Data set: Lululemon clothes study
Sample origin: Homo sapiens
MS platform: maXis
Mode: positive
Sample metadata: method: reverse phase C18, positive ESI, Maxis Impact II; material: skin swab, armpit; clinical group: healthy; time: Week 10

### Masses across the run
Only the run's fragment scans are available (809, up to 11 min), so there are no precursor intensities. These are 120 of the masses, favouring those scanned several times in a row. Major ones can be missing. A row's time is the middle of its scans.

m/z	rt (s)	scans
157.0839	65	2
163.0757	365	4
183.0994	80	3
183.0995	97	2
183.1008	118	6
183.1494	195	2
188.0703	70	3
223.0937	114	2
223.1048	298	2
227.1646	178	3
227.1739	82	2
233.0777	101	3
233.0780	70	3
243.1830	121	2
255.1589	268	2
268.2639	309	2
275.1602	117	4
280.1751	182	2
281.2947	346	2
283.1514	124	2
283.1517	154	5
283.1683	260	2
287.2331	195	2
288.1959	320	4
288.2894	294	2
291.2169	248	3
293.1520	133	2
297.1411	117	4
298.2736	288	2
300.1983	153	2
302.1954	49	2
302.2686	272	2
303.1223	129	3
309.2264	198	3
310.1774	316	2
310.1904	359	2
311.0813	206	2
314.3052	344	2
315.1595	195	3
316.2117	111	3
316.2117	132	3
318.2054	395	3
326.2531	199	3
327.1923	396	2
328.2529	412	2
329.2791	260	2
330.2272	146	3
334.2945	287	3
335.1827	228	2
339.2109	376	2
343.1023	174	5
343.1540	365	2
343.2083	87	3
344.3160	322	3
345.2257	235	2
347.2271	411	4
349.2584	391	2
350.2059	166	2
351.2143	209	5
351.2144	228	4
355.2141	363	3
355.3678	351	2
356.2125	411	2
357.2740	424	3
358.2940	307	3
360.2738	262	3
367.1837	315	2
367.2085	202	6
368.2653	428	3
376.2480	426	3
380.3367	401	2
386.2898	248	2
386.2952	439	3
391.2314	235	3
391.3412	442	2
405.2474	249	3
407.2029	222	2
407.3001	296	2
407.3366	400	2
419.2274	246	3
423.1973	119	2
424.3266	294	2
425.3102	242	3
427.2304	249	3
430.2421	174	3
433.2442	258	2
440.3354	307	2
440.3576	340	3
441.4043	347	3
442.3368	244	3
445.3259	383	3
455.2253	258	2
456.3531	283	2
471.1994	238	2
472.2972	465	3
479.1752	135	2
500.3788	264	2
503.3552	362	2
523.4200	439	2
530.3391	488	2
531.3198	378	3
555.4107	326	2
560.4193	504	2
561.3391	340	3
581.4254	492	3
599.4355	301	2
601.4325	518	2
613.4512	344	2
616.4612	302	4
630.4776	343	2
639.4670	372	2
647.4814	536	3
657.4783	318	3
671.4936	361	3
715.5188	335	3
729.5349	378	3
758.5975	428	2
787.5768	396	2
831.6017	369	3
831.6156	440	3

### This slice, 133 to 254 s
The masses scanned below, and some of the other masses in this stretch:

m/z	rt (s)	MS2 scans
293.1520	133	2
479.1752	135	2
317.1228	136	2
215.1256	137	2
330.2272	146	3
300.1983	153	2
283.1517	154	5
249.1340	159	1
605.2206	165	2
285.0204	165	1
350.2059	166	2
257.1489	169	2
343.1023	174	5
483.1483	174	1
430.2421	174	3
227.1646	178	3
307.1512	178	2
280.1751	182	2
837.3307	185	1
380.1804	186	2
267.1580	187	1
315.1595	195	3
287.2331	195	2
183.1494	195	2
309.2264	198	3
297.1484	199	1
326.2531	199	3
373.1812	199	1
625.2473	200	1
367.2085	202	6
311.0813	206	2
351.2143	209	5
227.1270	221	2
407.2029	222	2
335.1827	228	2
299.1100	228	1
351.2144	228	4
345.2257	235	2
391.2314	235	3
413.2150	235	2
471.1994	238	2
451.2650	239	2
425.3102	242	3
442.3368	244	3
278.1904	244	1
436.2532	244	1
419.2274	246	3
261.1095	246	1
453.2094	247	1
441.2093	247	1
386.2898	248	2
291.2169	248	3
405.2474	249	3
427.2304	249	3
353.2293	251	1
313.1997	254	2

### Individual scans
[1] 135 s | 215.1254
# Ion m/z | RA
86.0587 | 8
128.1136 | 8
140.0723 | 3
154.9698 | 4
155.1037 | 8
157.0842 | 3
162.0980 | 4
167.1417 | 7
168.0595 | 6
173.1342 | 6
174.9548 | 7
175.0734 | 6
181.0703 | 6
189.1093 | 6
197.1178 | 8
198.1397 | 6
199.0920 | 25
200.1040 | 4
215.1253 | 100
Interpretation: Tentative composition C11H19O4+. A better scan would help confirm this.

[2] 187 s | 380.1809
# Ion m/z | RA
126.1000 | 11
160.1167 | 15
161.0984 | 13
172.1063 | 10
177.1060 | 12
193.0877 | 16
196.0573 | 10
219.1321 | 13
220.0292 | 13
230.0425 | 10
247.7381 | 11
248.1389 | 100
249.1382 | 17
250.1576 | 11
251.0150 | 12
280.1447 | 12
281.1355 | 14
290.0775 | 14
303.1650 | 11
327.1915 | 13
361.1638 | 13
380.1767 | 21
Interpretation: Tentative composition C18H26N3O6+. A better scan would help confirm this.
Assigned peaks:
281.1355: C15H21O5+
280.1447: C17H18N3O+
250.1576: C13H20N3O2+
249.1382: C17H17N2+
248.1389: C13H18N3O2+
230.0425: C7H8N3O6+
219.1321: C9H19N2O4+
196.0573: C4H10N3O6+
193.0877: C11H13O3+
172.1063: C7H14N3O2+
Chance of each structure for C18H25N3O6 [M+H]+:
33% CCCCCC(=O)Cc1cnc2ccn(C3OC(CO)C(O)C3O)c(=O)n12
67% none of these

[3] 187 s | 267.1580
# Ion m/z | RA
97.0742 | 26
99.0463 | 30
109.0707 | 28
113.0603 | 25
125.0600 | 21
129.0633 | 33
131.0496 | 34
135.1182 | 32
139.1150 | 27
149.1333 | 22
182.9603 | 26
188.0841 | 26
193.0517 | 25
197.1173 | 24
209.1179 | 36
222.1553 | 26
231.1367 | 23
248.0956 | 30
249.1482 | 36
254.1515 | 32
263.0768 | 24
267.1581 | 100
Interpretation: C15H23O4+; most likely C15H22O4 as [M+H]+. No structure assigned.
Assigned peaks:
267.1581: precursor
249.1482: C15H21O3+
231.1367: C15H19O2+
209.1179: C12H17O3+
197.1173: C11H17O3+
149.1333: C11H17+
135.1182: C10H15+
131.0496: C9H7O+
125.0600: C7H9O2+
113.0603: C6H9O2+
Chance of each structure for C15H22O4 [M+H]+:
29% CC1=COC2OC3(C)CCC4C(C)CCC1C24OO3
3% C=C=CC1CCCC2(CCCC(CC(=O)OC)O2)O1
68% none of these

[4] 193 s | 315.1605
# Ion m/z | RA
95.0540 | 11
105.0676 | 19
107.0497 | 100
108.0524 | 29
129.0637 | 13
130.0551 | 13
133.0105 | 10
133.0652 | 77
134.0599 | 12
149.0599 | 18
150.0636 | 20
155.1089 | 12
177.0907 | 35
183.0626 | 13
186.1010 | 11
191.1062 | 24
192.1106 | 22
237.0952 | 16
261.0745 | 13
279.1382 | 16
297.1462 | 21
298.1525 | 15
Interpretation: C19H23O4+; most likely C19H22O4 as [M+H]+. No structure assigned.
Assigned peaks:
297.1462: C19H21O3+
279.1382: C19H19O2+
191.1062: C12H15O2+
177.0907: C11H13O2+
149.0599: C9H9O2+
133.0652: C9H9O+
107.0497: C7H7O+
Chance of each structure for C19H22O4 [M+H]+:
12% Platyphyllonol, O=C(CCc1ccc(O)cc1)CC(O)CCc1ccc(O)cc1
88% none of these

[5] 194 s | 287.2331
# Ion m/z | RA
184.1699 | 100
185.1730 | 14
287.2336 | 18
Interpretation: [M+H]+ of C15H30N2O3, probably carboxymethyl-dimethyl-[3-(octanoylamino)propyl]azanium, CCCCCCCC(=O)NCCC[N+](C)(C)CC(=O)[O-].
Assigned peaks:
287.2336: precursor
184.1699: C11H22NO+ (*CCCNC(=O)CCCCCCC)
Chance of each structure for C15H30N2O3 [M+H]+:
82% carboxymethyl-dimethyl-[3-(octanoylamino)propyl]azanium, CCCCCCCC(=O)NCCC[N+](C)(C)CC(=O)[O-]
18% none of these

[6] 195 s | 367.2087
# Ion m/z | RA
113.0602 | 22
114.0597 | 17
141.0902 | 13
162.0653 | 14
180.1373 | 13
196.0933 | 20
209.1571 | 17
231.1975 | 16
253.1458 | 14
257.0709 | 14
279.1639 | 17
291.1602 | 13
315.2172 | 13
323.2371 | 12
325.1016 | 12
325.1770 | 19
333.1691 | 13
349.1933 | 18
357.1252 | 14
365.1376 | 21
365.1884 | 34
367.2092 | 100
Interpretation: The ion is C18H32NaO6+. Another ion of the same compound would help confirm this.

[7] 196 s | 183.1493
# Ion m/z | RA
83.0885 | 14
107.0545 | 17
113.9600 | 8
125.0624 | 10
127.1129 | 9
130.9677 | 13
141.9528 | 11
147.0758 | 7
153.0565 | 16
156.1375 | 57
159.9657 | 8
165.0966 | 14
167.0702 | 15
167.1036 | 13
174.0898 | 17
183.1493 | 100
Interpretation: The ion is C10H19N2O+. A better scan would help confirm this.

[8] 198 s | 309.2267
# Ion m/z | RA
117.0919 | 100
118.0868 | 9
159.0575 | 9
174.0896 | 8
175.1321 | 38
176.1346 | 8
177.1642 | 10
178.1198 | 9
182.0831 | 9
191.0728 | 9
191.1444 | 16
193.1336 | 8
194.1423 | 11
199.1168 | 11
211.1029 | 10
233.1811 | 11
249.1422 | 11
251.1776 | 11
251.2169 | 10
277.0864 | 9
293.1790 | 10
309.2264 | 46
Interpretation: C15H33O6+; most likely C15H32O6 as [M+H]+. No structure assigned. Likely class: Organooxygen compounds. A better scan would help confirm this.
Assigned peaks:
309.2264: precursor
191.1444: C13H19O+
177.1642: C13H21+
175.1321: C9H19O3+
117.0919: C6H13O2+
Chance of each structure for C15H32O6 [M+H]+:
16% PPG (5), CC(O)COC(C)COC(C)COC(C)COC(C)CO
8% OCCCOCCCOCCCOCCCOCCCO
6% CC(O)COCC(C)OC(C)COCC(C)OC(C)CO
4% CC(O)COC(C)COCC(C)OCC(C)OCC(C)O
3% CC(O)COCC(C)OCC(C)OCC(C)OCC(C)O (in silico)
63% none of these

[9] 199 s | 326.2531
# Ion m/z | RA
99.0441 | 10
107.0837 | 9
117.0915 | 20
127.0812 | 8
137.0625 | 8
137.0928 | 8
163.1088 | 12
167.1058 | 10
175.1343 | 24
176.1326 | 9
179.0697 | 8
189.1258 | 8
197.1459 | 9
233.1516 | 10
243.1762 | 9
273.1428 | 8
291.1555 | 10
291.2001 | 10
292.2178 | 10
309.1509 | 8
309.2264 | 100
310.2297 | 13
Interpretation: Appears at about the same time as scan 8, and the two masses fit one molecule, C15H32O6, as [M+H]+ there and [M+NH4]+ here. Going by this scan only: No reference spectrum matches. Formula: undetermined. Precursor loses NH3 to 309.2264.

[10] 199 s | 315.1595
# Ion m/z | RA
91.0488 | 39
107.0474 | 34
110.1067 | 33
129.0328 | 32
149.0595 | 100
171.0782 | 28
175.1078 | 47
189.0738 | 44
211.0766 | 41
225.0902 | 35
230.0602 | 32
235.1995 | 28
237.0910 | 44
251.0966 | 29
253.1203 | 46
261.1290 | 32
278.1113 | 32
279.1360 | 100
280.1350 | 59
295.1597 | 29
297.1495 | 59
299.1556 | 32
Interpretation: The ion is C19H23O4+.

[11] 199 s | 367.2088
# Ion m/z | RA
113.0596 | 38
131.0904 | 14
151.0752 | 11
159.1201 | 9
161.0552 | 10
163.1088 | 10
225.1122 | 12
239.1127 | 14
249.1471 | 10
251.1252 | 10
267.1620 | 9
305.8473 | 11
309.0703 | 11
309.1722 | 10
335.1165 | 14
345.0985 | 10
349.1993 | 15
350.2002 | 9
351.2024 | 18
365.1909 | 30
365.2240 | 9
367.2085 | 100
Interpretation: Tentative composition C18H32NaO6+. Another ion of the same compound would help confirm this.

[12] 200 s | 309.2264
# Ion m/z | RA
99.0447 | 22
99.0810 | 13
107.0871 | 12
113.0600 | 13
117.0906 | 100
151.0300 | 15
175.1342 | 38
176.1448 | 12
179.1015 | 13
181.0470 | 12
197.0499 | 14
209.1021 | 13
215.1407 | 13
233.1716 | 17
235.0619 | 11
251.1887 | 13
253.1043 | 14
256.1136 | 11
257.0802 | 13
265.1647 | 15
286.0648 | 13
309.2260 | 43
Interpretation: The ion is C15H33O6+. A better scan would help confirm this.

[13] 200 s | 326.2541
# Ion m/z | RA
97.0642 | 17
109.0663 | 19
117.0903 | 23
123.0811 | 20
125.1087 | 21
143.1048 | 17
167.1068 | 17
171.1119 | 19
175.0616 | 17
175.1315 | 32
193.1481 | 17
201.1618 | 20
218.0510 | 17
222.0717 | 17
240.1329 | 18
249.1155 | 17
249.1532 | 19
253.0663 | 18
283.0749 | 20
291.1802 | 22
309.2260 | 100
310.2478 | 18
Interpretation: Elutes with scan 8, and the two masses fit one molecule, C15H32O6, as [M+H]+ there and [M+NH4]+ here. Without that clue: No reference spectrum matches. Ranked ion formulas (unconfirmed): C16H32N5O2+ 0.65. Top candidate: [M+H]+ of C16H31N5O2. Assuming C16H32N5O2+: fragments: 309.2260 C16H29N4O2+, 171.1119 C8H15N2O2+, 167.1068 C10H15O2+, 125.1087 C7H13N2+, 123.0811 C8H11O+, 117.0903 C6H13O2+, 109.0663 C7H9O+, 97.0642 C6H9O+. Precursor loses NH3 to 309.2260.

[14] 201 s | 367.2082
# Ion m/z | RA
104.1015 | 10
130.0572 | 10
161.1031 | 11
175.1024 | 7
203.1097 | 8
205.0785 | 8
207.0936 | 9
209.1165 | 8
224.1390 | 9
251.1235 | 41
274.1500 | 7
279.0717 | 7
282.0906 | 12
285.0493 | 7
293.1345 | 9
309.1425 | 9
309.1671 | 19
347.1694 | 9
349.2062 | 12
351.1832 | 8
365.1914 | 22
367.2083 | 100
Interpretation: Tentative composition C18H32NaO6+. Another ion of the same compound would help confirm this.

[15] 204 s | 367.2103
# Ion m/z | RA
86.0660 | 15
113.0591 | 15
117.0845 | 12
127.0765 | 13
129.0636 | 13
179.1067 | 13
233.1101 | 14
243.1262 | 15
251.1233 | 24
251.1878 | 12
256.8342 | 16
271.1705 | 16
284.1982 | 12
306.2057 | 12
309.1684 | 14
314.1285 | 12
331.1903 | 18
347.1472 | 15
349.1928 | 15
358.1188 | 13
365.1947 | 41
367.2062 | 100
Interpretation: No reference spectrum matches. Formula: undetermined. Precursor loses 2 H2O to 331.1903.

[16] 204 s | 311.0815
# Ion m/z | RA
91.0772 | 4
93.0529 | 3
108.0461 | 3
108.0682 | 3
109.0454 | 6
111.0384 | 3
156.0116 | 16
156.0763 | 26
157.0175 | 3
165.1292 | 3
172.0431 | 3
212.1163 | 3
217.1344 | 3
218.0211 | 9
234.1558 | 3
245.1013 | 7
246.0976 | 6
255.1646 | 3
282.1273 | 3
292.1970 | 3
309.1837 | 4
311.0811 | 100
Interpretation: [M+H]+ of C12H14N4O4S; best candidate, uncertain: Sulfadimethoxine, COc1cc(NS(=O)(=O)c2ccc(N)cc2)nc(OC)n1. Likely class: Benzene and substituted derivatives.
Assigned peaks:
311.0811: precursor
245.1013: C12H13N4O2+
172.0431: C7H10NO2S+
156.0763: C6H10N3O2+
156.0116: C6H6NO2S+
91.0772: C4H11O2+
Chance of each structure for C12H14N4O4S [M+H]+:
57% Sulfadimethoxine, COc1cc(NS(=O)(=O)c2ccc(N)cc2)nc(OC)n1
13% sulphamoprine, COc1cc(OC)nc(NS(=O)(=O)c2ccc(N)cc2)n1
10% Sulfadoxine, COc1ncnc(NS(=O)(=O)c2ccc(N)cc2)c1OC
20% none of these

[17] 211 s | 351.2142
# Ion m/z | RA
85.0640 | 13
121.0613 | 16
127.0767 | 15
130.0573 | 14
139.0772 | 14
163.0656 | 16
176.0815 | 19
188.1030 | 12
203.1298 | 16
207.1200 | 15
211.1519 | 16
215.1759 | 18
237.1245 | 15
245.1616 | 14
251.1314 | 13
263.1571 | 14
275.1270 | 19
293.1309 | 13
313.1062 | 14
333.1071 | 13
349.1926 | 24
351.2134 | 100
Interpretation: Tentative composition C20H31O5+. A better scan would help confirm this. Some main peaks are unassigned, so the spectrum may be mixed.

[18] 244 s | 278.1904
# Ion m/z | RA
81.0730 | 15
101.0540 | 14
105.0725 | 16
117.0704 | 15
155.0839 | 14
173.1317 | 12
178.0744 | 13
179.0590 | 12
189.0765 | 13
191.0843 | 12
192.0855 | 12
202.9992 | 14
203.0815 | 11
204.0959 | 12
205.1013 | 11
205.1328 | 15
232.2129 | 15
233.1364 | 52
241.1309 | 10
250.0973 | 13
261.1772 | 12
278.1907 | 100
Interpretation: The ion is C20H24N+. Some main peaks are unassigned, so the spectrum may be mixed.

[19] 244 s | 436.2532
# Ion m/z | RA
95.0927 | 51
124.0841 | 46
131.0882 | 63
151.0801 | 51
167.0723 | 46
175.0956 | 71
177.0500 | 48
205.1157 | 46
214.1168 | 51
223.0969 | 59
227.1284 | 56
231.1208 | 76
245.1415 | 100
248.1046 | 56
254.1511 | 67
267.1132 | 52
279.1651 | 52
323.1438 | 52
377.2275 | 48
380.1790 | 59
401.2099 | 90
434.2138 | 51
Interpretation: The ion is C20H38NO9+. A better scan would help confirm this.

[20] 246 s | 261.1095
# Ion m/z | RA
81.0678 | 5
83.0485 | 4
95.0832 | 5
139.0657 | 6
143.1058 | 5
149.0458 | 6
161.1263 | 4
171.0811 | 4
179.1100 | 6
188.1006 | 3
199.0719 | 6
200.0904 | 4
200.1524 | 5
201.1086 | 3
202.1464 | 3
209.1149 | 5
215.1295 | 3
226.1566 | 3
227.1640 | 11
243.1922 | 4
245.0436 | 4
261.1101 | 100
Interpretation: Tentative composition C13H18NaO4+. Another ion of the same compound would help confirm this.

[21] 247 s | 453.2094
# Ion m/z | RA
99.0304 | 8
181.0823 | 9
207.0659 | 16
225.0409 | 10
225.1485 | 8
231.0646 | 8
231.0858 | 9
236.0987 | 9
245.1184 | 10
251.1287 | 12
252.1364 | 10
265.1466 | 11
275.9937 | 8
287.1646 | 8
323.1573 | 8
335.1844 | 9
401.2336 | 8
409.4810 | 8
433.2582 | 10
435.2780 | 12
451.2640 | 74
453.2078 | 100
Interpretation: Tentative composition C21H34NaO9+. Another ion of the same compound would help confirm this.

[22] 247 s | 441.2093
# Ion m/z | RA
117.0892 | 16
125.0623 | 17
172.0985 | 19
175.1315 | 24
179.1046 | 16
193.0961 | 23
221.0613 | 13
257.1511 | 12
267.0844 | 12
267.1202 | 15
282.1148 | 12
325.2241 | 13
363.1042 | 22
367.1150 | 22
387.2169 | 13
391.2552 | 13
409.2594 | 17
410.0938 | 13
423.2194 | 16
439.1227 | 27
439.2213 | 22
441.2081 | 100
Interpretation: Tentative composition C20H34NaO9+. Another ion of the same compound would help confirm this. Some main peaks are unassigned, so the spectrum may be mixed.

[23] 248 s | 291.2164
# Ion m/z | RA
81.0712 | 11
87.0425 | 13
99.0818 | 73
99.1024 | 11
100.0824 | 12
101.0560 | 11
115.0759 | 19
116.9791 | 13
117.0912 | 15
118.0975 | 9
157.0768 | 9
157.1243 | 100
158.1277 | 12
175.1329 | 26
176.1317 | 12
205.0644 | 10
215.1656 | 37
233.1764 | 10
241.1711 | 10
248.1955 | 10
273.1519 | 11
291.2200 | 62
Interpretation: C15H31O5+; most likely C15H30O5 as [M+H]+. No structure assigned.
Assigned peaks:
291.2200: precursor
233.1764: C12H25O4+
215.1656: C12H23O3+
175.1329: C9H19O3+
157.1243: C9H17O2+
117.0912: C6H13O2+
115.0759: C6H11O2+
99.0818: C6H11O+
87.0425: C4H7O2+
81.0712: C6H9+

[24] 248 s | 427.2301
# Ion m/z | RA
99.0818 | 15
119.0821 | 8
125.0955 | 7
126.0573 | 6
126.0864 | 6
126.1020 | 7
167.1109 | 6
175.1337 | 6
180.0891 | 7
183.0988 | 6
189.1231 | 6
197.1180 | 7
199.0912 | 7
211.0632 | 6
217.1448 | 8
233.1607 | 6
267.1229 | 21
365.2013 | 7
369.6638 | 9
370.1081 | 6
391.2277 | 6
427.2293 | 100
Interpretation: Tentative composition C20H36NaO8+.
Assigned peaks:
427.2293: precursor
267.1229: C12H20NaO5+
217.1448: C11H21O4+
197.1180: C11H17O3+
189.1231: C11H18NaO+
183.0988: C8H16NaO3+
175.1337: C9H19O3+
99.0818: C6H11O+

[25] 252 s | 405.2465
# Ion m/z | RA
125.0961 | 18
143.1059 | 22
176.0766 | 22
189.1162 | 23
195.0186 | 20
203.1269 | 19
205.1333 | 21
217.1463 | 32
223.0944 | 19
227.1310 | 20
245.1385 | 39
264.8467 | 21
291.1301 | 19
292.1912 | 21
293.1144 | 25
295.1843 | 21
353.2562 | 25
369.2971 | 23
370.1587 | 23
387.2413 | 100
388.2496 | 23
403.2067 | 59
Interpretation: The ion is C20H37O8+. A better scan would help confirm this. Some main peaks are unassigned, so the spectrum may be mixed.

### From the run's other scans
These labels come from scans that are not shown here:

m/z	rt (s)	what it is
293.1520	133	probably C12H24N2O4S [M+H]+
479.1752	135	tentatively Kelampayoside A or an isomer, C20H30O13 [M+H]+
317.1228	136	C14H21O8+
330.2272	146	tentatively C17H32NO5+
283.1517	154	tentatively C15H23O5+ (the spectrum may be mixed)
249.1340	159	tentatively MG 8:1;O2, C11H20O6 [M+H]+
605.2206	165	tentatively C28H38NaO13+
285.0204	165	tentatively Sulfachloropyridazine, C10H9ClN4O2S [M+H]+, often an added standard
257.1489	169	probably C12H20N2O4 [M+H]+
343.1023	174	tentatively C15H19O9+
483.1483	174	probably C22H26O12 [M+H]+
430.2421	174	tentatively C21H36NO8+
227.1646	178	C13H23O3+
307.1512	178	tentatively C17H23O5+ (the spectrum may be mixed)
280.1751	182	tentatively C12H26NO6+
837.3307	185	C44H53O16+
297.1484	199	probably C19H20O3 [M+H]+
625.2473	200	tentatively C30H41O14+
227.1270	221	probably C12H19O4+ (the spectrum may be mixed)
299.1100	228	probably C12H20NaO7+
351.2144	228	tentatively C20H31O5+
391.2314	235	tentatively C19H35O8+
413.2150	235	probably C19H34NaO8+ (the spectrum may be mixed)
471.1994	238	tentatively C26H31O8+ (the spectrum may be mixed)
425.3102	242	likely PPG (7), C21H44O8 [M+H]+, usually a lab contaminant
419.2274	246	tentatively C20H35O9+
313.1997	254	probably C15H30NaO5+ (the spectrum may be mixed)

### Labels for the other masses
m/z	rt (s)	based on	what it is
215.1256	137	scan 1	tentatively C11H19O4+
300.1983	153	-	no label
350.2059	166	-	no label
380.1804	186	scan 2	tentatively C18H26N3O6+
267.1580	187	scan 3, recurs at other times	probably C15H22O4 [M+H]+ (perhaps background, or a peak's tail)
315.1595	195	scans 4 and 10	probably C19H22O4 [M+H]+
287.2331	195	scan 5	likely carboxymethyl-dimethyl-[3-(octanoylamino)propyl]azanium, C15H30N2O3 [M+H]+, usually a lab contaminant
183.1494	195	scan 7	probably C10H19N2O+
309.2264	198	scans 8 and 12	probably C15H32O6 [M+H]+
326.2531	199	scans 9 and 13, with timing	probably [M+NH4]+ of the molecule that gives 309.2264 (C15H32O6)
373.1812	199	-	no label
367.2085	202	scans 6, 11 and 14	probably C18H32NaO6+
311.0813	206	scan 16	tentatively Sulfadimethoxine, C12H14N4O4S [M+H]+, often an added standard
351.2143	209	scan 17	tentatively C20H31O5+ (the spectrum may be mixed)
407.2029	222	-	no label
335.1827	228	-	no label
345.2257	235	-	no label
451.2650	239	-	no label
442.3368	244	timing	probably [M+NH4]+ of the molecule that gives 425.3102 (likely PPG (7)), usually a lab contaminant
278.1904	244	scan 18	probably C20H24N+ (the spectrum may be mixed)
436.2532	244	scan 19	probably C20H38NO9+
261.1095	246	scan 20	tentatively C13H18NaO4+
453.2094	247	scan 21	tentatively C21H34NaO9+
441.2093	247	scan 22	tentatively C20H34NaO9+ (the spectrum may be mixed)
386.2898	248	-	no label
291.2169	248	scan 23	probably C15H30O5 [M+H]+
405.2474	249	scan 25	probably C20H37O8+ (the spectrum may be mixed)
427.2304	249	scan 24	tentatively C20H36NaO8+
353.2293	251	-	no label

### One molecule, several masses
- At 198 s, 2 masses probably come from one molecule, C15H32O6: 309.2264 [M+H]+ and 326.2531 [M+NH4]+.
- At 242 s, 2 masses probably come from one molecule, likely PPG (7) (C21H44O8), usually a lab contaminant: 425.3102 [M+H]+ and 442.3368 [M+NH4]+.